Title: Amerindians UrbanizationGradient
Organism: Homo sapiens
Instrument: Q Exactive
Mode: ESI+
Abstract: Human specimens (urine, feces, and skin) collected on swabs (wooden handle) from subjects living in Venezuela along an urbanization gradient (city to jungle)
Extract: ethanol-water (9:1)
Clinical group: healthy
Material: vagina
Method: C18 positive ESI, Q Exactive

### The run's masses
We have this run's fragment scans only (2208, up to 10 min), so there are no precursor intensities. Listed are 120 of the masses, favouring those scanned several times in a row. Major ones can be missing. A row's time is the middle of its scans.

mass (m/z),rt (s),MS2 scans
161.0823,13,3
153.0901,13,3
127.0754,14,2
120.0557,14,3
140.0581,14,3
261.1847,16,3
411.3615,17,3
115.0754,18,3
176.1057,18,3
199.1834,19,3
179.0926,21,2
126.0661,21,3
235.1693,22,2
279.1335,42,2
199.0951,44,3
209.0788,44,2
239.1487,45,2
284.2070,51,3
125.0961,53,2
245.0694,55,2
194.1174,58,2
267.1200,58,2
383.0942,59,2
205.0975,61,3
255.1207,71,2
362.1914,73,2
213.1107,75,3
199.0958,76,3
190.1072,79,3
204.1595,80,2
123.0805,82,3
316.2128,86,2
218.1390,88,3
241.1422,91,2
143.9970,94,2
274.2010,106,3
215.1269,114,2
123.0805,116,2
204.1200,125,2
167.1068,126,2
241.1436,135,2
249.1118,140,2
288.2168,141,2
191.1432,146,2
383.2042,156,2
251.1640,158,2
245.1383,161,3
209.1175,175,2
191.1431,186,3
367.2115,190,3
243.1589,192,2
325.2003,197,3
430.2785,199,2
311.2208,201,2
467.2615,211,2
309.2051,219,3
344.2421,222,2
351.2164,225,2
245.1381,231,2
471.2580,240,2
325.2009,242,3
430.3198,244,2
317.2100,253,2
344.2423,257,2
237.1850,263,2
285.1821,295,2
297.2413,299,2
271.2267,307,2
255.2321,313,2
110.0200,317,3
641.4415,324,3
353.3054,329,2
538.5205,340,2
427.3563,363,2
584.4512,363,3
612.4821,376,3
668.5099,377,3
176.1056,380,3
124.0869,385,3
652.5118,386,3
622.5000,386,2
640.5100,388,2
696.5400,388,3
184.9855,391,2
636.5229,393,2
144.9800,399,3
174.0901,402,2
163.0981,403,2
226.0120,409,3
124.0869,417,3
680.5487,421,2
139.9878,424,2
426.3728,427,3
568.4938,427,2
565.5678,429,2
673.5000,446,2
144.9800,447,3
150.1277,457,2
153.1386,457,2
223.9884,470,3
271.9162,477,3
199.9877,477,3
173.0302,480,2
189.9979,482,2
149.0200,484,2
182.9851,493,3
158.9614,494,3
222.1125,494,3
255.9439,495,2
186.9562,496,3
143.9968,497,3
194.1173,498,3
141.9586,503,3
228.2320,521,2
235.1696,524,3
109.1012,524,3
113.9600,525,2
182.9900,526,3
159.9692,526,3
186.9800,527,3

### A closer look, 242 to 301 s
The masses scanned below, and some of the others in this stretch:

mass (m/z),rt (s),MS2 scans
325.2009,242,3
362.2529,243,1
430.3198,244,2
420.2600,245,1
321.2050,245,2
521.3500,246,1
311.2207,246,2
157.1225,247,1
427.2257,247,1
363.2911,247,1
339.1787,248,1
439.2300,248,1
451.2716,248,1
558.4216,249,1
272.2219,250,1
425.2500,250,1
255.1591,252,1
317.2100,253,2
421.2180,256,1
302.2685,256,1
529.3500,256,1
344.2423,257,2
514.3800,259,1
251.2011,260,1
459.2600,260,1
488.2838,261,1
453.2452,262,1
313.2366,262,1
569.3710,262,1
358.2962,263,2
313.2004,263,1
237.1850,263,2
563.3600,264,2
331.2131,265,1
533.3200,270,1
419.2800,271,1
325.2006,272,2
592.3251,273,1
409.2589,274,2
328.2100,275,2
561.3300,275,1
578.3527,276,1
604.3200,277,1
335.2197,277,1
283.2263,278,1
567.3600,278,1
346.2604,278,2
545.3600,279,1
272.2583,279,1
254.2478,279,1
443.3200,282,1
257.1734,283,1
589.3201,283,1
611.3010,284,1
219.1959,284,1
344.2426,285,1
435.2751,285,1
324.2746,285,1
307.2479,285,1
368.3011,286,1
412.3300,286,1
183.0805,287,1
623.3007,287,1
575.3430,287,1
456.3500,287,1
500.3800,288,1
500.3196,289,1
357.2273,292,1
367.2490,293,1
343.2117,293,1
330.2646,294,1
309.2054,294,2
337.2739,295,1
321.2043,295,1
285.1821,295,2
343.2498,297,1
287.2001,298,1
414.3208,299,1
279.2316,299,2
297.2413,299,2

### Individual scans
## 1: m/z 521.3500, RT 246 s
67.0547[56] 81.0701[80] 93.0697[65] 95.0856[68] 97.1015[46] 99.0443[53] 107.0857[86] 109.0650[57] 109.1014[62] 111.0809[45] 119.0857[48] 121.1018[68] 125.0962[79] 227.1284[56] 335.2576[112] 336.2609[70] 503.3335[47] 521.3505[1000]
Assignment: Tentative composition C30H49O7+. Another ion of the same compound would help confirm this.
Peak formulas, by exact mass:
  m/z 67.0547 C5H7+
  m/z 81.0701 C6H9+
  m/z 93.0697 C7H9+
  m/z 95.0856 C7H11+
  m/z 97.1015 C7H13+
  m/z 99.0443 C5H7O2+
  m/z 107.0857 C8H11+
  m/z 109.0650 C7H9O+
  m/z 109.1014 C8H13+
  m/z 111.0809 C7H11O+
  m/z 119.0857 C9H11+
  m/z 227.1284 C12H19O4+
  m/z 335.2576 C21H35O3+
  m/z 521.3505 C30H49O7+ precursor

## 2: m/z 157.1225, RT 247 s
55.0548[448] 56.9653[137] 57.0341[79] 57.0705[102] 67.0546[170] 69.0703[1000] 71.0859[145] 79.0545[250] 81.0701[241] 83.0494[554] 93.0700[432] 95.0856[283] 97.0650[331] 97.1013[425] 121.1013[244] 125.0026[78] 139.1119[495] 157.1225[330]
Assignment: Tentatively Delta-nonalactone, CCCCC1CCCC(=O)O1 or a related isomer (C9H16O2, [M+H]+). Likely class: Lactones.
Candidates for C9H16O2 [M+H]+, with the chance of each:
  Delta-nonalactone, CCCCC1CCCC(=O)O1 0.28
  -Nonanolactone, CCCCCC1CCC(=O)O1 0.14
  3-Methyl-4-octanolide, CCCCC1OC(=O)CC1C 0.05
  4-Hydroxynonenal, CCCCCC(O)C=CC=O 0.03
  something else 0.50
Peak formulas, by exact mass:
  m/z 55.0548 C4H7+
  m/z 57.0341 C3H5O+
  m/z 57.0705 C4H9+
  m/z 67.0546 C5H7+ (C4H10O2 lost)
  m/z 69.0703 C5H9+ (C4H8O2 lost)
  m/z 71.0859 C5H11+ (C4H6O2 lost)
  m/z 79.0545 C6H7+
  m/z 81.0701 C6H9+ (C3H8O2 lost)
  m/z 83.0494 C5H7O+ (C4H10O lost)
  m/z 93.0700 C7H9+
  m/z 95.0856 C7H11+ (C2H6O2 lost)
  m/z 97.0650 C6H9O+ (C3H8O lost)
  m/z 97.1013 C7H13+ (C2H4O2 lost)
  m/z 139.1119 C9H15O+ (H2O lost)
  m/z 157.1225 C9H17O2+ precursor

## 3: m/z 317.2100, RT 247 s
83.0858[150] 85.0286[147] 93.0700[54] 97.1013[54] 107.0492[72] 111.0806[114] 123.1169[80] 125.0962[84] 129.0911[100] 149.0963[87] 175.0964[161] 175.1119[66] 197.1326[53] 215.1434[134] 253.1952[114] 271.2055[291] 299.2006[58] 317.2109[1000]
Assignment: Tentative composition C20H29O3+.
Peak formulas, by exact mass:
  m/z 83.0858 C6H11+
  m/z 85.0286 C4H5O2+
  m/z 93.0700 C7H9+
  m/z 97.1013 C7H13+
  m/z 107.0492 C7H7O+
  m/z 111.0806 C7H11O+
  m/z 123.1169 C9H15+
  m/z 129.0911 C7H13O2+
  m/z 149.0963 C10H13O+
  m/z 175.1119 C12H15O+
  m/z 197.1326 C15H17+
  m/z 215.1434 C15H19O+
  m/z 253.1952 C19H25+ (CH2O2 + H2O lost)
  m/z 271.2055 C19H27O+ (CH2O2 lost)
  m/z 299.2006 C20H27O2+ (H2O lost)
  m/z 317.2109 C20H29O3+ precursor

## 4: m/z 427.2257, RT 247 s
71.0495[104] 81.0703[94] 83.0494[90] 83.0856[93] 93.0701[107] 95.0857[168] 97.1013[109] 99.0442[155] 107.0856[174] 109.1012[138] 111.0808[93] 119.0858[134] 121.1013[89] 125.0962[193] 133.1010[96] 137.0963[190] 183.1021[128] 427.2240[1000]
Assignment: Ranked ion formulas (unconfirmed): C22H36O6P+ 0.39. Small ions: 119.0858 C9H11+, 109.1012 C8H13+, 107.0856 C8H11+, 97.1013 C7H13+, 95.0857 C7H11+, 93.0701 C7H9+, 83.0856 C6H11+, 81.0703 C6H9+.

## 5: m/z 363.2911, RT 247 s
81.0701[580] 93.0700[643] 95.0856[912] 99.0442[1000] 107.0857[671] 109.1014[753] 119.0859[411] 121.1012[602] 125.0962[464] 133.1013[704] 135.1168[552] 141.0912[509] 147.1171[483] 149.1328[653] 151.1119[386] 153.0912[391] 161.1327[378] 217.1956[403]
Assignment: Tentative composition C23H39O3+. A better scan would help confirm this.
Peak formulas, by exact mass:
  m/z 81.0701 C6H9+
  m/z 93.0700 C7H9+
  m/z 95.0856 C7H11+
  m/z 99.0442 C5H7O2+
  m/z 107.0857 C8H11+
  m/z 109.1014 C8H13+
  m/z 119.0859 C9H11+
  m/z 141.0912 C8H13O2+
  m/z 147.1171 C11H15+
  m/z 149.1328 C11H17+
  m/z 151.1119 C10H15O+
  m/z 153.0912 C9H13O2+
  m/z 161.1327 C12H17+
  m/z 217.1956 C16H25+

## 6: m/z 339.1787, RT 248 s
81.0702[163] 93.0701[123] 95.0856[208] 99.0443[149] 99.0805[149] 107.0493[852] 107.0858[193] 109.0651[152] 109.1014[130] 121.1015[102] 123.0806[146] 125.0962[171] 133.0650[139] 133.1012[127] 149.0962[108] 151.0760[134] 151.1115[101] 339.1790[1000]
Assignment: Likely formula C16H28O6 ([M+Na]+, ion C16H28NaO6+). Another ion of the same compound would help confirm this.
Peak formulas, by exact mass:
  m/z 81.0702 C6H9+
  m/z 93.0701 C7H9+
  m/z 95.0856 C7H11+
  m/z 99.0443 C5H7O2+
  m/z 99.0805 C6H11O+
  m/z 107.0493 C7H7O+
  m/z 107.0858 C8H11+
  m/z 109.0651 C7H9O+
  m/z 109.1014 C8H13+
  m/z 133.0650 C9H9O+
  m/z 149.0962 C10H13O+
  m/z 151.0760 C9H11O2+
  m/z 151.1115 C10H15O+
  m/z 339.1790 C16H28NaO6+ precursor

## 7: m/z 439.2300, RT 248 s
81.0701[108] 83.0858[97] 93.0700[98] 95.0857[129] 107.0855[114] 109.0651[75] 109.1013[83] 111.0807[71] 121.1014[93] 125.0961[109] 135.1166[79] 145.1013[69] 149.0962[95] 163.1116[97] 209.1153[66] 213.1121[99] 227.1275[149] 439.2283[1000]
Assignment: Tentative composition C21H36NaO8+. A better scan would help confirm this.
Peak formulas, by exact mass:
  m/z 81.0701 C6H9+
  m/z 83.0858 C6H11+
  m/z 93.0700 C7H9+
  m/z 95.0857 C7H11+
  m/z 107.0855 C8H11+
  m/z 109.0651 C7H9O+
  m/z 109.1013 C8H13+
  m/z 111.0807 C7H11O+
  m/z 145.1013 C11H13+
  m/z 149.0962 C10H13O+
  m/z 163.1116 C11H15O+
  m/z 209.1153 C10H18NaO3+
  m/z 213.1121 C11H17O4+
  m/z 227.1275 C12H19O4+
  m/z 439.2283 C21H36NaO8+ precursor

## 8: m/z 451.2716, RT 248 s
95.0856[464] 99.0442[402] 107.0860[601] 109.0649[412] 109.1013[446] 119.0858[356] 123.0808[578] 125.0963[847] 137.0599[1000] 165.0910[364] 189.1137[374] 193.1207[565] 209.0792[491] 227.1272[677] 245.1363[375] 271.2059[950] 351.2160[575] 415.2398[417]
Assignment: Small ions: 119.0858 C9H11+, 109.1013 C8H13+, 107.0860 C8H11+, 95.0856 C7H11+.

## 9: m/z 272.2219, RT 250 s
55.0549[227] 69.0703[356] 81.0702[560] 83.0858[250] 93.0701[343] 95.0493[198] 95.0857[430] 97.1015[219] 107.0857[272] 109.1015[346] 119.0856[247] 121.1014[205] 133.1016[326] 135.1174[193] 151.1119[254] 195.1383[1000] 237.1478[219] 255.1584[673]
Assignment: Likely formula C15H26O3 ([M+NH4]+, ion C15H30NO3+).
Peak formulas, by exact mass:
  m/z 55.0549 C4H7+
  m/z 69.0703 C5H9+
  m/z 81.0702 C6H9+
  m/z 83.0858 C6H11+
  m/z 93.0701 C7H9+
  m/z 95.0493 C6H7O+
  m/z 95.0857 C7H11+
  m/z 97.1015 C7H13+
  m/z 107.0857 C8H11+
  m/z 109.1015 C8H13+
  m/z 119.0856 C9H11+
  m/z 195.1383 C12H19O2+

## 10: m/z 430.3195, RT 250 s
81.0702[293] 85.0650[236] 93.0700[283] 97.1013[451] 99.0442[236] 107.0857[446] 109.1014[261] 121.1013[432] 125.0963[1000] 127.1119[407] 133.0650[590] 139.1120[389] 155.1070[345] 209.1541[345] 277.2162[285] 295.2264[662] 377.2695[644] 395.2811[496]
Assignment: Tentative composition C23H44NO6+. A better scan would help confirm this.
Peak formulas, by exact mass:
  m/z 81.0702 C6H9+
  m/z 85.0650 C5H9O+
  m/z 93.0700 C7H9+
  m/z 97.1013 C7H13+
  m/z 99.0442 C5H7O2+
  m/z 107.0857 C8H11+
  m/z 109.1014 C8H13+
  m/z 127.1119 C8H15O+
  m/z 133.0650 C9H9O+
  m/z 139.1120 C9H15O+
  m/z 155.1070 C9H15O2+
  m/z 209.1541 C13H21O2+
  m/z 295.2264 C18H31O3+
  m/z 377.2695 C23H37O4+ (2 H2O + NH3 lost)
  m/z 395.2811 C23H39O5+ (H2O + NH3 lost)

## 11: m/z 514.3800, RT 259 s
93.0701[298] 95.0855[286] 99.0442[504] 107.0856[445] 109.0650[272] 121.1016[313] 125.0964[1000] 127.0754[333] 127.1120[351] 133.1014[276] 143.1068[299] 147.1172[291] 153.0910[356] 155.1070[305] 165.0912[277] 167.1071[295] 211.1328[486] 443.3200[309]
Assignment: Small ions: 147.1172 C11H15+, 107.0856 C8H11+, 95.0855 C7H11+, 93.0701 C7H9+.

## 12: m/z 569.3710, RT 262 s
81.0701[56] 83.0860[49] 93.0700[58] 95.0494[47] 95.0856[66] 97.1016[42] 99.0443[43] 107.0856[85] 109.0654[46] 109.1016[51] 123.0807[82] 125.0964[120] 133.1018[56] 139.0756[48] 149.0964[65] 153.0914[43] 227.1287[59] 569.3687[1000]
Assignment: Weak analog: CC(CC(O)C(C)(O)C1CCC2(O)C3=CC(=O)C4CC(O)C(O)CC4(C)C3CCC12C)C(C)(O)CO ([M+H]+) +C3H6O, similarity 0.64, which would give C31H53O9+. Ranked ion formulas (unconfirmed): C31H53O9+ 0.26. Small ions: 109.1016 C8H13+, 109.0654 C7H9O+, 107.0856 C8H11+, 97.1016 C7H13+, 95.0856 C7H11+, 93.0700 C7H9+, 83.0860 C6H11+, 81.0701 C6H9+.

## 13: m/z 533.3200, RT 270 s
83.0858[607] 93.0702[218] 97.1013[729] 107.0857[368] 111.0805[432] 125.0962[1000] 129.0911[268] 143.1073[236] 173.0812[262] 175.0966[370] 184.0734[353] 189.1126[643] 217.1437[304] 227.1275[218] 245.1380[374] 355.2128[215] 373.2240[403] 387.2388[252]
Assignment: Small ions: 143.1073 C8H15O2+, 107.0857 C8H11+, 97.1013 C7H13+, 93.0702 C7H9+, 83.0858 C6H11+.

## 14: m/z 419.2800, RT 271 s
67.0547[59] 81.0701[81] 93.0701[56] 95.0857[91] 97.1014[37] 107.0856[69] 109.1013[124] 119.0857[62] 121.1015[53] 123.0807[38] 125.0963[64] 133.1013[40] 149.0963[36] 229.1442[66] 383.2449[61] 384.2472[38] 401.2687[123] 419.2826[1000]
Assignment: Tentative composition C25H39O5+. A better scan would help confirm this.
Peak formulas, by exact mass:
  m/z 67.0547 C5H7+
  m/z 81.0701 C6H9+
  m/z 93.0701 C7H9+
  m/z 95.0857 C7H11+
  m/z 97.1014 C7H13+
  m/z 107.0856 C8H11+
  m/z 109.1013 C8H13+
  m/z 119.0857 C9H11+
  m/z 149.0963 C10H13O+
  m/z 229.1442 C12H21O4+
  m/z 401.2687 C25H37O4+ (H2O lost)
  m/z 419.2826 C25H39O5+ precursor

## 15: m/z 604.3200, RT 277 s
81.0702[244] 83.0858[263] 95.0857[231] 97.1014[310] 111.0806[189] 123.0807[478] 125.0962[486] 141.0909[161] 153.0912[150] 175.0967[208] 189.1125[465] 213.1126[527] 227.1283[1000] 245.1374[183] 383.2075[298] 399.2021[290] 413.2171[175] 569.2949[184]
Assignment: Small ions: 97.1014 C7H13+, 95.0857 C7H11+, 83.0858 C6H11+, 81.0702 C6H9+.

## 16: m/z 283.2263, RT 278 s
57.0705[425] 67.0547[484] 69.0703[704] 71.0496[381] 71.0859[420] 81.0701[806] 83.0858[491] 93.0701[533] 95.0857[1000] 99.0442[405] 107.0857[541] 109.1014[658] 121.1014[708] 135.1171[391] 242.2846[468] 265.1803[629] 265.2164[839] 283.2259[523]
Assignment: Ion formula C17H31O3+; adduct and structure open.
Peak formulas, by exact mass:
  m/z 57.0705 C4H9+
  m/z 67.0547 C5H7+
  m/z 69.0703 C5H9+
  m/z 71.0496 C4H7O+
  m/z 71.0859 C5H11+
  m/z 81.0701 C6H9+
  m/z 83.0858 C6H11+
  m/z 93.0701 C7H9+
  m/z 95.0857 C7H11+
  m/z 99.0442 C5H7O2+
  m/z 107.0857 C8H11+
  m/z 109.1014 C8H13+
  m/z 265.2164 C17H29O2+ (H2O lost)
  m/z 283.2259 C17H31O3+ precursor

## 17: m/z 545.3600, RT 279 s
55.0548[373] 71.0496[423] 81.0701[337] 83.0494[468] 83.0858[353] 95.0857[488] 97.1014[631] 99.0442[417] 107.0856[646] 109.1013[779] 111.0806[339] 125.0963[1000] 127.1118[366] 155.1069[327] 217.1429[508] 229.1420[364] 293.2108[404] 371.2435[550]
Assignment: Ranked ion formulas (unconfirmed): C31H49N2O6+ 0.17. Small ions: 109.1013 C8H13+, 107.0856 C8H11+, 97.1014 C7H13+, 95.0857 C7H11+, 83.0858 C6H11+, 81.0701 C6H9+, 71.0496 C4H7O+, 55.0548 C4H7+.

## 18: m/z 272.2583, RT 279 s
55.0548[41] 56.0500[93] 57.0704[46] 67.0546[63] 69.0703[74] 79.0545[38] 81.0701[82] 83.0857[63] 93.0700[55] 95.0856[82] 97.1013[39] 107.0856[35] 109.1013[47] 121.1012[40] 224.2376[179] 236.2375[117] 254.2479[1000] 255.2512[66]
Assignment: Level 3: related to SPB 17:1;O2, with -CH2 (-14.0157 Da). Formula C16H33NO2, [M+H]+. Reads as one CH2 fewer (demethylated form or lower homolog). The formula is firmer than the structure.
Peak formulas, by exact mass:
  m/z 55.0548 C4H7+
  m/z 56.0500 C3H6N+
  m/z 57.0704 C4H9+
  m/z 67.0546 C5H7+
  m/z 69.0703 C5H9+
  m/z 79.0545 C6H7+
  m/z 81.0701 C6H9+
  m/z 83.0857 C6H11+
  m/z 93.0700 C7H9+
  m/z 95.0856 C7H11+
  m/z 97.1013 C7H13+
  m/z 107.0856 C8H11+
  m/z 109.1013 C8H13+
  m/z 224.2376 C15H30N+ (CH4O2 lost)
  m/z 236.2375 C16H30N+ (2 H2O lost)
  m/z 254.2479 C16H32NO+ (H2O lost)

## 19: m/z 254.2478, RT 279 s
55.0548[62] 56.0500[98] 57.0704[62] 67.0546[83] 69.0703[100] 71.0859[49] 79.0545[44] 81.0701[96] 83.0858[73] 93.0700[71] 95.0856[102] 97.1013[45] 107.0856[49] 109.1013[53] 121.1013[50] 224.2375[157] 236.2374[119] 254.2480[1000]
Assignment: Elutes with scan 18, and together they fit one molecule, C16H33NO2, as [M+H]+ there and [M+H-H2O]+ here. The ion is then C16H32NO+.
Peak formulas, by exact mass:
  m/z 55.0548 C4H7+
  m/z 56.0500 C3H6N+
  m/z 57.0704 C4H9+
  m/z 67.0546 C5H7+
  m/z 69.0703 C5H9+
  m/z 71.0859 C5H11+
  m/z 79.0545 C6H7+
  m/z 81.0701 C6H9+
  m/z 83.0858 C6H11+
  m/z 93.0700 C7H9+
  m/z 95.0856 C7H11+
  m/z 97.1013 C7H13+
  m/z 107.0856 C8H11+
  m/z 109.1013 C8H13+
  m/z 224.2375 C15H30N+ (CH2O lost)
  m/z 236.2374 C16H30N+ (H2O lost)
  m/z 254.2480 C16H32NO+ precursor

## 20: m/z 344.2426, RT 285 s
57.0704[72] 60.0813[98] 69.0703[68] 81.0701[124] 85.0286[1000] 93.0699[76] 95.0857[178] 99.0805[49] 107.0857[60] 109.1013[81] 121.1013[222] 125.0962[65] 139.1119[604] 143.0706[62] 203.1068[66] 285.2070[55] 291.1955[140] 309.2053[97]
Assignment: [M+H]+ of CAR 11:1;O, C18H33NO5 (rule-based lipid annotation).
Peak formulas, by exact mass:
  m/z 57.0704 C4H9+
  m/z 60.0813 C3H10N+
  m/z 69.0703 C5H9+
  m/z 81.0701 C6H9+
  m/z 85.0286 C4H5O2+
  m/z 93.0699 C7H9+
  m/z 95.0857 C7H11+
  m/z 99.0805 C6H11O+
  m/z 107.0857 C8H11+
  m/z 109.1013 C8H13+
  m/z 139.1119 C9H15O+
  m/z 143.0706 C7H11O3+
  m/z 285.2070 C16H29O4+ (C2H5NO lost)
  m/z 291.1955 C18H27O3+ (2 H2O + NH3 lost)
  m/z 309.2053 C18H29O4+ (H2O + NH3 lost)

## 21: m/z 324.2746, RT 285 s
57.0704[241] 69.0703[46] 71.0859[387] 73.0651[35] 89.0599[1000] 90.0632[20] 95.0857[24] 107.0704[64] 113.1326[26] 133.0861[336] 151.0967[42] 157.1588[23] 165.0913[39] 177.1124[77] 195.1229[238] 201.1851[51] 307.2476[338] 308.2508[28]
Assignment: Tentatively CCCCCCCCOCCOCCOCCOCCO (C16H34O5, [M+NH4]+). Likely class: Organooxygen compounds.
Candidates for C16H34O5 [M+NH4]+, with the chance of each:
  CCCCCCCCOCCOCCOCCOCCO 0.64
  something else 0.36
Peak formulas, by exact mass:
  m/z 57.0704 C4H9+
  m/z 69.0703 C5H9+
  m/z 71.0859 C5H11+
  m/z 89.0599 C4H9O2+
  m/z 107.0704 C4H11O3+
  m/z 151.0967 C6H15O4+
  m/z 177.1124 C8H17O4+
  m/z 195.1229 C8H19O5+
  m/z 307.2476 C16H35O5+ (NH3 lost)

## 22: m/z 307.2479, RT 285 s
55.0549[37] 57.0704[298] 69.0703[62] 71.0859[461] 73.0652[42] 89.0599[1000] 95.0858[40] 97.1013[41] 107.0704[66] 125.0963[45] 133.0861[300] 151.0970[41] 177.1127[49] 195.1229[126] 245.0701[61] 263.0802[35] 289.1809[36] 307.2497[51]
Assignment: Appears at about the same time as scan 21, and together they fit one molecule, C16H34O5, as [M+NH4]+ there and [M+H]+ here. That would make the ion C16H35O5+.
Peak formulas, by exact mass:
  m/z 55.0549 C4H7+
  m/z 57.0704 C4H9+
  m/z 69.0703 C5H9+
  m/z 71.0859 C5H11+
  m/z 73.0652 C4H9O+
  m/z 89.0599 C4H9O2+
  m/z 97.1013 C7H13+
  m/z 107.0704 C4H11O3+
  m/z 151.0970 C6H15O4+
  m/z 177.1127 C8H17O4+
  m/z 195.1229 C8H19O5+
  m/z 307.2497 C16H35O5+ precursor

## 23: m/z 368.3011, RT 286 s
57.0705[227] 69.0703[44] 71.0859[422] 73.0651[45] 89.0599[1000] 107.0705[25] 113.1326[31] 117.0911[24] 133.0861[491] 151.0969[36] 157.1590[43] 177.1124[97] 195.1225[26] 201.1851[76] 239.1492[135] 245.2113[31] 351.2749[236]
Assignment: Likely formula C18H38O6 ([M+NH4]+, ion C18H42NO6+). Likely class: Organooxygen compounds.
Candidates for C18H38O6 [M+NH4]+, with the chance of each:
  3,6,9,12,15-Pentaoxatricosan-1-ol, CCCCCCCCOCCOCCOCCOCCOCCO 0.29
  CCC(C)CCCCOCCOCCOCCOCCOCCO 0.11
  something else 0.60
Peak formulas, by exact mass:
  m/z 57.0705 C4H9+
  m/z 69.0703 C5H9+
  m/z 71.0859 C5H11+
  m/z 73.0651 C4H9O+
  m/z 89.0599 C4H9O2+
  m/z 157.1590 C10H21O+
  m/z 177.1124 C8H17O4+
  m/z 201.1851 C12H25O2+
  m/z 239.1492 C10H23O6+
  m/z 351.2749 C18H39O6+ (NH3 lost)

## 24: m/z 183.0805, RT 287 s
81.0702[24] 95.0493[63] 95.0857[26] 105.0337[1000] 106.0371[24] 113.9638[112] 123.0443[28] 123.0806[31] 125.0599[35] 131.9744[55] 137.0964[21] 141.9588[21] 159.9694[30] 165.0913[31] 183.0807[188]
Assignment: [M+H]+ of C13H10O: Benzophenone, O=C(c1ccccc1)c1ccccc1. Likely class: Benzene and substituted derivatives.
Candidates for C13H10O [M+H]+, with the chance of each:
  Benzophenone, O=C(c1ccccc1)c1ccccc1 0.95
  something else 0.05
Peak formulas, by exact mass:
  m/z 95.0493 C6H7O+ (C7H4 lost)
  m/z 105.0337 C7H5O+ benzoyl
  m/z 183.0807 C13H11O+ precursor

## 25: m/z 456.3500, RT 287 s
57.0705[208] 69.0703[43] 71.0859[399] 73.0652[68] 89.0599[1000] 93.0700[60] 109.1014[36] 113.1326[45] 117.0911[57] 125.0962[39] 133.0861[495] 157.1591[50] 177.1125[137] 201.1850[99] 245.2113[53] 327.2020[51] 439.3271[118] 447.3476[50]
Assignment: Likely formula C22H46O8 ([M+NH4]+, ion C22H50NO8+). Likely class: Organooxygen compounds.
Candidates for C22H46O8 [M+NH4]+, with the chance of each:
  CCCCCCCCOCCOCCOCCOCCOCCOCCOCCO 0.37
  CCCCC(CC)COCCOCCOCCOCCOCCOCCOCCO 0.06
  something else 0.57
Peak formulas, by exact mass:
  m/z 57.0705 C4H9+
  m/z 69.0703 C5H9+
  m/z 71.0859 C5H11+
  m/z 73.0652 C4H9O+
  m/z 89.0599 C4H9O2+
  m/z 93.0700 C7H9+
  m/z 113.1326 C8H17+
  m/z 117.0911 C6H13O2+
  m/z 157.1591 C10H21O+
  m/z 177.1125 C8H17O4+
  m/z 201.1850 C12H25O2+
  m/z 245.2113 C14H29O3+
  m/z 327.2020 C14H31O8+
  m/z 439.3271 C22H47O8+ (NH3 lost)

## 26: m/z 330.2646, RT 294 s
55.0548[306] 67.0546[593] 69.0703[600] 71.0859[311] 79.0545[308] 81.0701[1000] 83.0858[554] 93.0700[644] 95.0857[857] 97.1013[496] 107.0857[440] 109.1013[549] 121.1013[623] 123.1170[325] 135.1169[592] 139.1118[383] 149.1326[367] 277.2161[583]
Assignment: Likely formula C18H32O4 ([M+NH4]+, ion C18H36NO4+).
Peak formulas, by exact mass:
  m/z 55.0548 C4H7+
  m/z 67.0546 C5H7+
  m/z 69.0703 C5H9+
  m/z 71.0859 C5H11+
  m/z 79.0545 C6H7+
  m/z 81.0701 C6H9+
  m/z 83.0858 C6H11+
  m/z 93.0700 C7H9+
  m/z 95.0857 C7H11+
  m/z 97.1013 C7H13+
  m/z 107.0857 C8H11+
  m/z 109.1013 C8H13+
  m/z 123.1170 C9H15+
  m/z 139.1118 C9H15O+
  m/z 149.1326 C11H17+
  m/z 277.2161 C18H29O2+ (2 H2O + NH3 lost)

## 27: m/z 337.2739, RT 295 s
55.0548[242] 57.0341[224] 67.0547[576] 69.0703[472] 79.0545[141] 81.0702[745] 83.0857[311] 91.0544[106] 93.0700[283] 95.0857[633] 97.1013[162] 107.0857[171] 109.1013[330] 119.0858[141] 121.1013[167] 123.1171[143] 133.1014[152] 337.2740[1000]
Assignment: Likely the lipid MG 18:2 (C21H38O4, [M+H-H2O]+).
Peak formulas, by exact mass:
  m/z 55.0548 C4H7+
  m/z 57.0341 C3H5O+
  m/z 67.0547 C5H7+
  m/z 69.0703 C5H9+
  m/z 79.0545 C6H7+
  m/z 81.0702 C6H9+
  m/z 83.0857 C6H11+
  m/z 91.0544 C7H7+
  m/z 93.0700 C7H9+
  m/z 95.0857 C7H11+
  m/z 97.1013 C7H13+
  m/z 107.0857 C8H11+
  m/z 109.1013 C8H13+
  m/z 119.0858 C9H11+
  m/z 123.1171 C9H15+
  m/z 337.2740 C21H37O3+ precursor

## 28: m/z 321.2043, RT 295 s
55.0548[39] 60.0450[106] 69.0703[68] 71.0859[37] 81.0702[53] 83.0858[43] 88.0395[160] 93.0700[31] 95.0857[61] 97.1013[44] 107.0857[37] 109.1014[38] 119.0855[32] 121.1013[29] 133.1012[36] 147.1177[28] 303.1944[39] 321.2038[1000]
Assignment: Losses from the precursor: H2O to 303.1944. Small ions: 119.0855 C9H11+, 109.1014 C8H13+, 107.0857 C8H11+, 97.1013 C7H13+, 95.0857 C7H11+, 93.0700 C7H9+, 88.0395 C3H6NO2+, 83.0858 C6H11+, 81.0702 C6H9+, 71.0859 C5H11+, 69.0703 C5H9+, 60.0450 C2H6NO+, 55.0548 C4H7+.

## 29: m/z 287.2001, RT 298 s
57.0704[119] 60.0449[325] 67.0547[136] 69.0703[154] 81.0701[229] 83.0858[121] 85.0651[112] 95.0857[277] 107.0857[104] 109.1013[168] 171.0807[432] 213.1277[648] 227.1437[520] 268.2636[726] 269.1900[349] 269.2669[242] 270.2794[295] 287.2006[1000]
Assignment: Likely formula C19H26O2 ([M+H]+, ion C19H27O2+).
Candidates for C19H26O2 [M+H]+, with the chance of each:
  1,12-dihydroxy-20-norabieta-5(10),8,11,13-tetraene, CC(C)c1cc2c(cc1O)C1=C(CC2)C(C)(C)CCC1O 0.09
  COc1cc2c(cc1C(C)C)C=C1C(C)(O)CCCC12C 0.04
  something else 0.87
Peak formulas, by exact mass:
  m/z 57.0704 C4H9+
  m/z 67.0547 C5H7+
  m/z 69.0703 C5H9+
  m/z 81.0701 C6H9+
  m/z 83.0858 C6H11+
  m/z 85.0651 C5H9O+
  m/z 95.0857 C7H11+
  m/z 107.0857 C8H11+
  m/z 109.1013 C8H13+
  m/z 171.0807 C12H11O+
  m/z 213.1277 C15H17O+ (C4H10O lost)
  m/z 227.1437 C16H19O+ (C3H8O lost)
  m/z 269.1900 C19H25O+ (H2O lost)
  m/z 287.2006 C19H27O2+ precursor

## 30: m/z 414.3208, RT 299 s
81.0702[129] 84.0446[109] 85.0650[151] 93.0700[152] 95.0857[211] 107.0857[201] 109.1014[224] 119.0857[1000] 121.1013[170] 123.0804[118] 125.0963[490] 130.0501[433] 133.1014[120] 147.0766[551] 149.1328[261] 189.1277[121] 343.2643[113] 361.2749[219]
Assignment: Ion formula C23H44NO5+; adduct and structure open. A better scan would help confirm this.
Peak formulas, by exact mass:
  m/z 81.0702 C6H9+
  m/z 84.0446 C4H6NO+
  m/z 85.0650 C5H9O+
  m/z 93.0700 C7H9+
  m/z 95.0857 C7H11+
  m/z 107.0857 C8H11+
  m/z 109.1014 C8H13+
  m/z 119.0857 C9H11+
  m/z 130.0501 C5H8NO3+
  m/z 149.1328 C11H17+
  m/z 189.1277 C13H17O+
  m/z 343.2643 C23H35O2+
  m/z 361.2749 C23H37O3+ (2 H2O + NH3 lost)

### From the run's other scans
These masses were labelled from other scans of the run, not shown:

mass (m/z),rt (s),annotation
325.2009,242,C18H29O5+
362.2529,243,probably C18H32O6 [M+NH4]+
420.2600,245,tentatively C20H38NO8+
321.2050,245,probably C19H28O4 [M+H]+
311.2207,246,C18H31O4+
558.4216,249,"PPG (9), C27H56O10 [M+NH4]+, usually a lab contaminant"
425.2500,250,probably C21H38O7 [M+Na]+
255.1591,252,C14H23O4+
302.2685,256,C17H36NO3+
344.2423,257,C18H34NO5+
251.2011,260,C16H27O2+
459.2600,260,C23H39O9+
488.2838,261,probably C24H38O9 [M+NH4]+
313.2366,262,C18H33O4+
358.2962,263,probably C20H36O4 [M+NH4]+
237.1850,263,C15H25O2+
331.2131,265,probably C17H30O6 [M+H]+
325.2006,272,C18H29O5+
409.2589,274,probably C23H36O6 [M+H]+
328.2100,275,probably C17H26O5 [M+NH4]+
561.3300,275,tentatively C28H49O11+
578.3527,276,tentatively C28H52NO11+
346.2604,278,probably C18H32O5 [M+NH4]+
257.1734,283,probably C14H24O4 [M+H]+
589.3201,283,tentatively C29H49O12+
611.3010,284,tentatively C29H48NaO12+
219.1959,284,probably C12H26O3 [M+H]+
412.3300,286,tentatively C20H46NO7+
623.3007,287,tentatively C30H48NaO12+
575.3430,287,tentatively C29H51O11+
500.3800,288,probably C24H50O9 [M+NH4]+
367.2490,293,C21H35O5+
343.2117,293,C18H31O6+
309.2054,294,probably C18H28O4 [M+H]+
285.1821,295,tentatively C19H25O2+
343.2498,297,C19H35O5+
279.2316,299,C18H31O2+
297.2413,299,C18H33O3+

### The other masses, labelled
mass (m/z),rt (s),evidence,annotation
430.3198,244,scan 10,tentatively C23H44NO6+
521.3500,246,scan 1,tentatively C30H49O7+
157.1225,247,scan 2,"tentatively Delta-nonalactone or an isomer, C9H16O2 [M+H]+"
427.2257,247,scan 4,unknown
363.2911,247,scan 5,tentatively C23H39O3+
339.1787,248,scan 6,probably C16H28O6 [M+Na]+
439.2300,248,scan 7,tentatively C21H36NaO8+
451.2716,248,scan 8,unknown
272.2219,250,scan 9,probably C15H26O3 [M+NH4]+
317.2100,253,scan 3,tentatively C20H29O3+
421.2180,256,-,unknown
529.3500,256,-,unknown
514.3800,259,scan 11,unknown
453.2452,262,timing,probably [M+H-H2O]+ of the molecule that gives 488.2838 (C24H38O9)
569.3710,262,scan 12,unknown
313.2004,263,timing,probably [M+H-H2O]+ of the molecule that gives 331.2131 (C17H30O6)
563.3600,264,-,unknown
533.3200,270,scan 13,unknown
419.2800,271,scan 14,tentatively C25H39O5+
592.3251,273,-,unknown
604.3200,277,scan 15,unknown
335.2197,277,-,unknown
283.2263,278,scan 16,C17H31O3+
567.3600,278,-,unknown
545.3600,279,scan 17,unknown
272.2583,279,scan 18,probably C16H33NO2 [M+H]+
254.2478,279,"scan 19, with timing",probably [M+H-H2O]+ of the molecule that gives 272.2583 (C16H33NO2)
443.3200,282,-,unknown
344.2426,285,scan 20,"CAR 11:1;O, C18H33NO5 [M+H]+"
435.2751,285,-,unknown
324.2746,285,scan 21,"tentatively CCCCCCCCOCCOCCOCCOCCO, C16H34O5 [M+NH4]+, usually a lab contaminant"
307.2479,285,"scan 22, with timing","probably [M+H]+ of the molecule that gives 324.2746 (tentatively CCCCCCCCOCCOCCOCCOCCO), usually a lab contaminant"
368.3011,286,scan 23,probably C18H38O6 [M+NH4]+
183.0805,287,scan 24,"Benzophenone, C13H10O [M+H]+, usually a lab contaminant"
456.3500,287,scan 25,probably C22H46O8 [M+NH4]+
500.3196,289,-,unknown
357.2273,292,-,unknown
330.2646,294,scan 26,probably C18H32O4 [M+NH4]+
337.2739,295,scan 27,"likely MG 18:2, C21H38O4 [M+H-H2O]+"
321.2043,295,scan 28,unknown
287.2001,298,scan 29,probably C19H26O2 [M+H]+
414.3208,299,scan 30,probably C23H44NO5+

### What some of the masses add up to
- At 261 s, 2 masses probably come from one molecule, C24H38O9: 488.2838 [M+NH4]+ and 453.2452 [M+H-H2O]+.
- At 265 s, 2 masses probably come from one molecule, C17H30O6: 331.2131 [M+H]+ and 313.2004 [M+H-H2O]+.
- At 279 s, 2 masses probably come from one molecule, C16H33NO2: 272.2583 [M+H]+ and 254.2478 [M+H-H2O]+.
- At 285 s, 2 masses probably come from one molecule, tentatively CCCCCCCCOCCOCCOCCOCCO (C16H34O5), usually a lab contaminant: 324.2746 [M+NH4]+ and 307.2479 [M+H]+.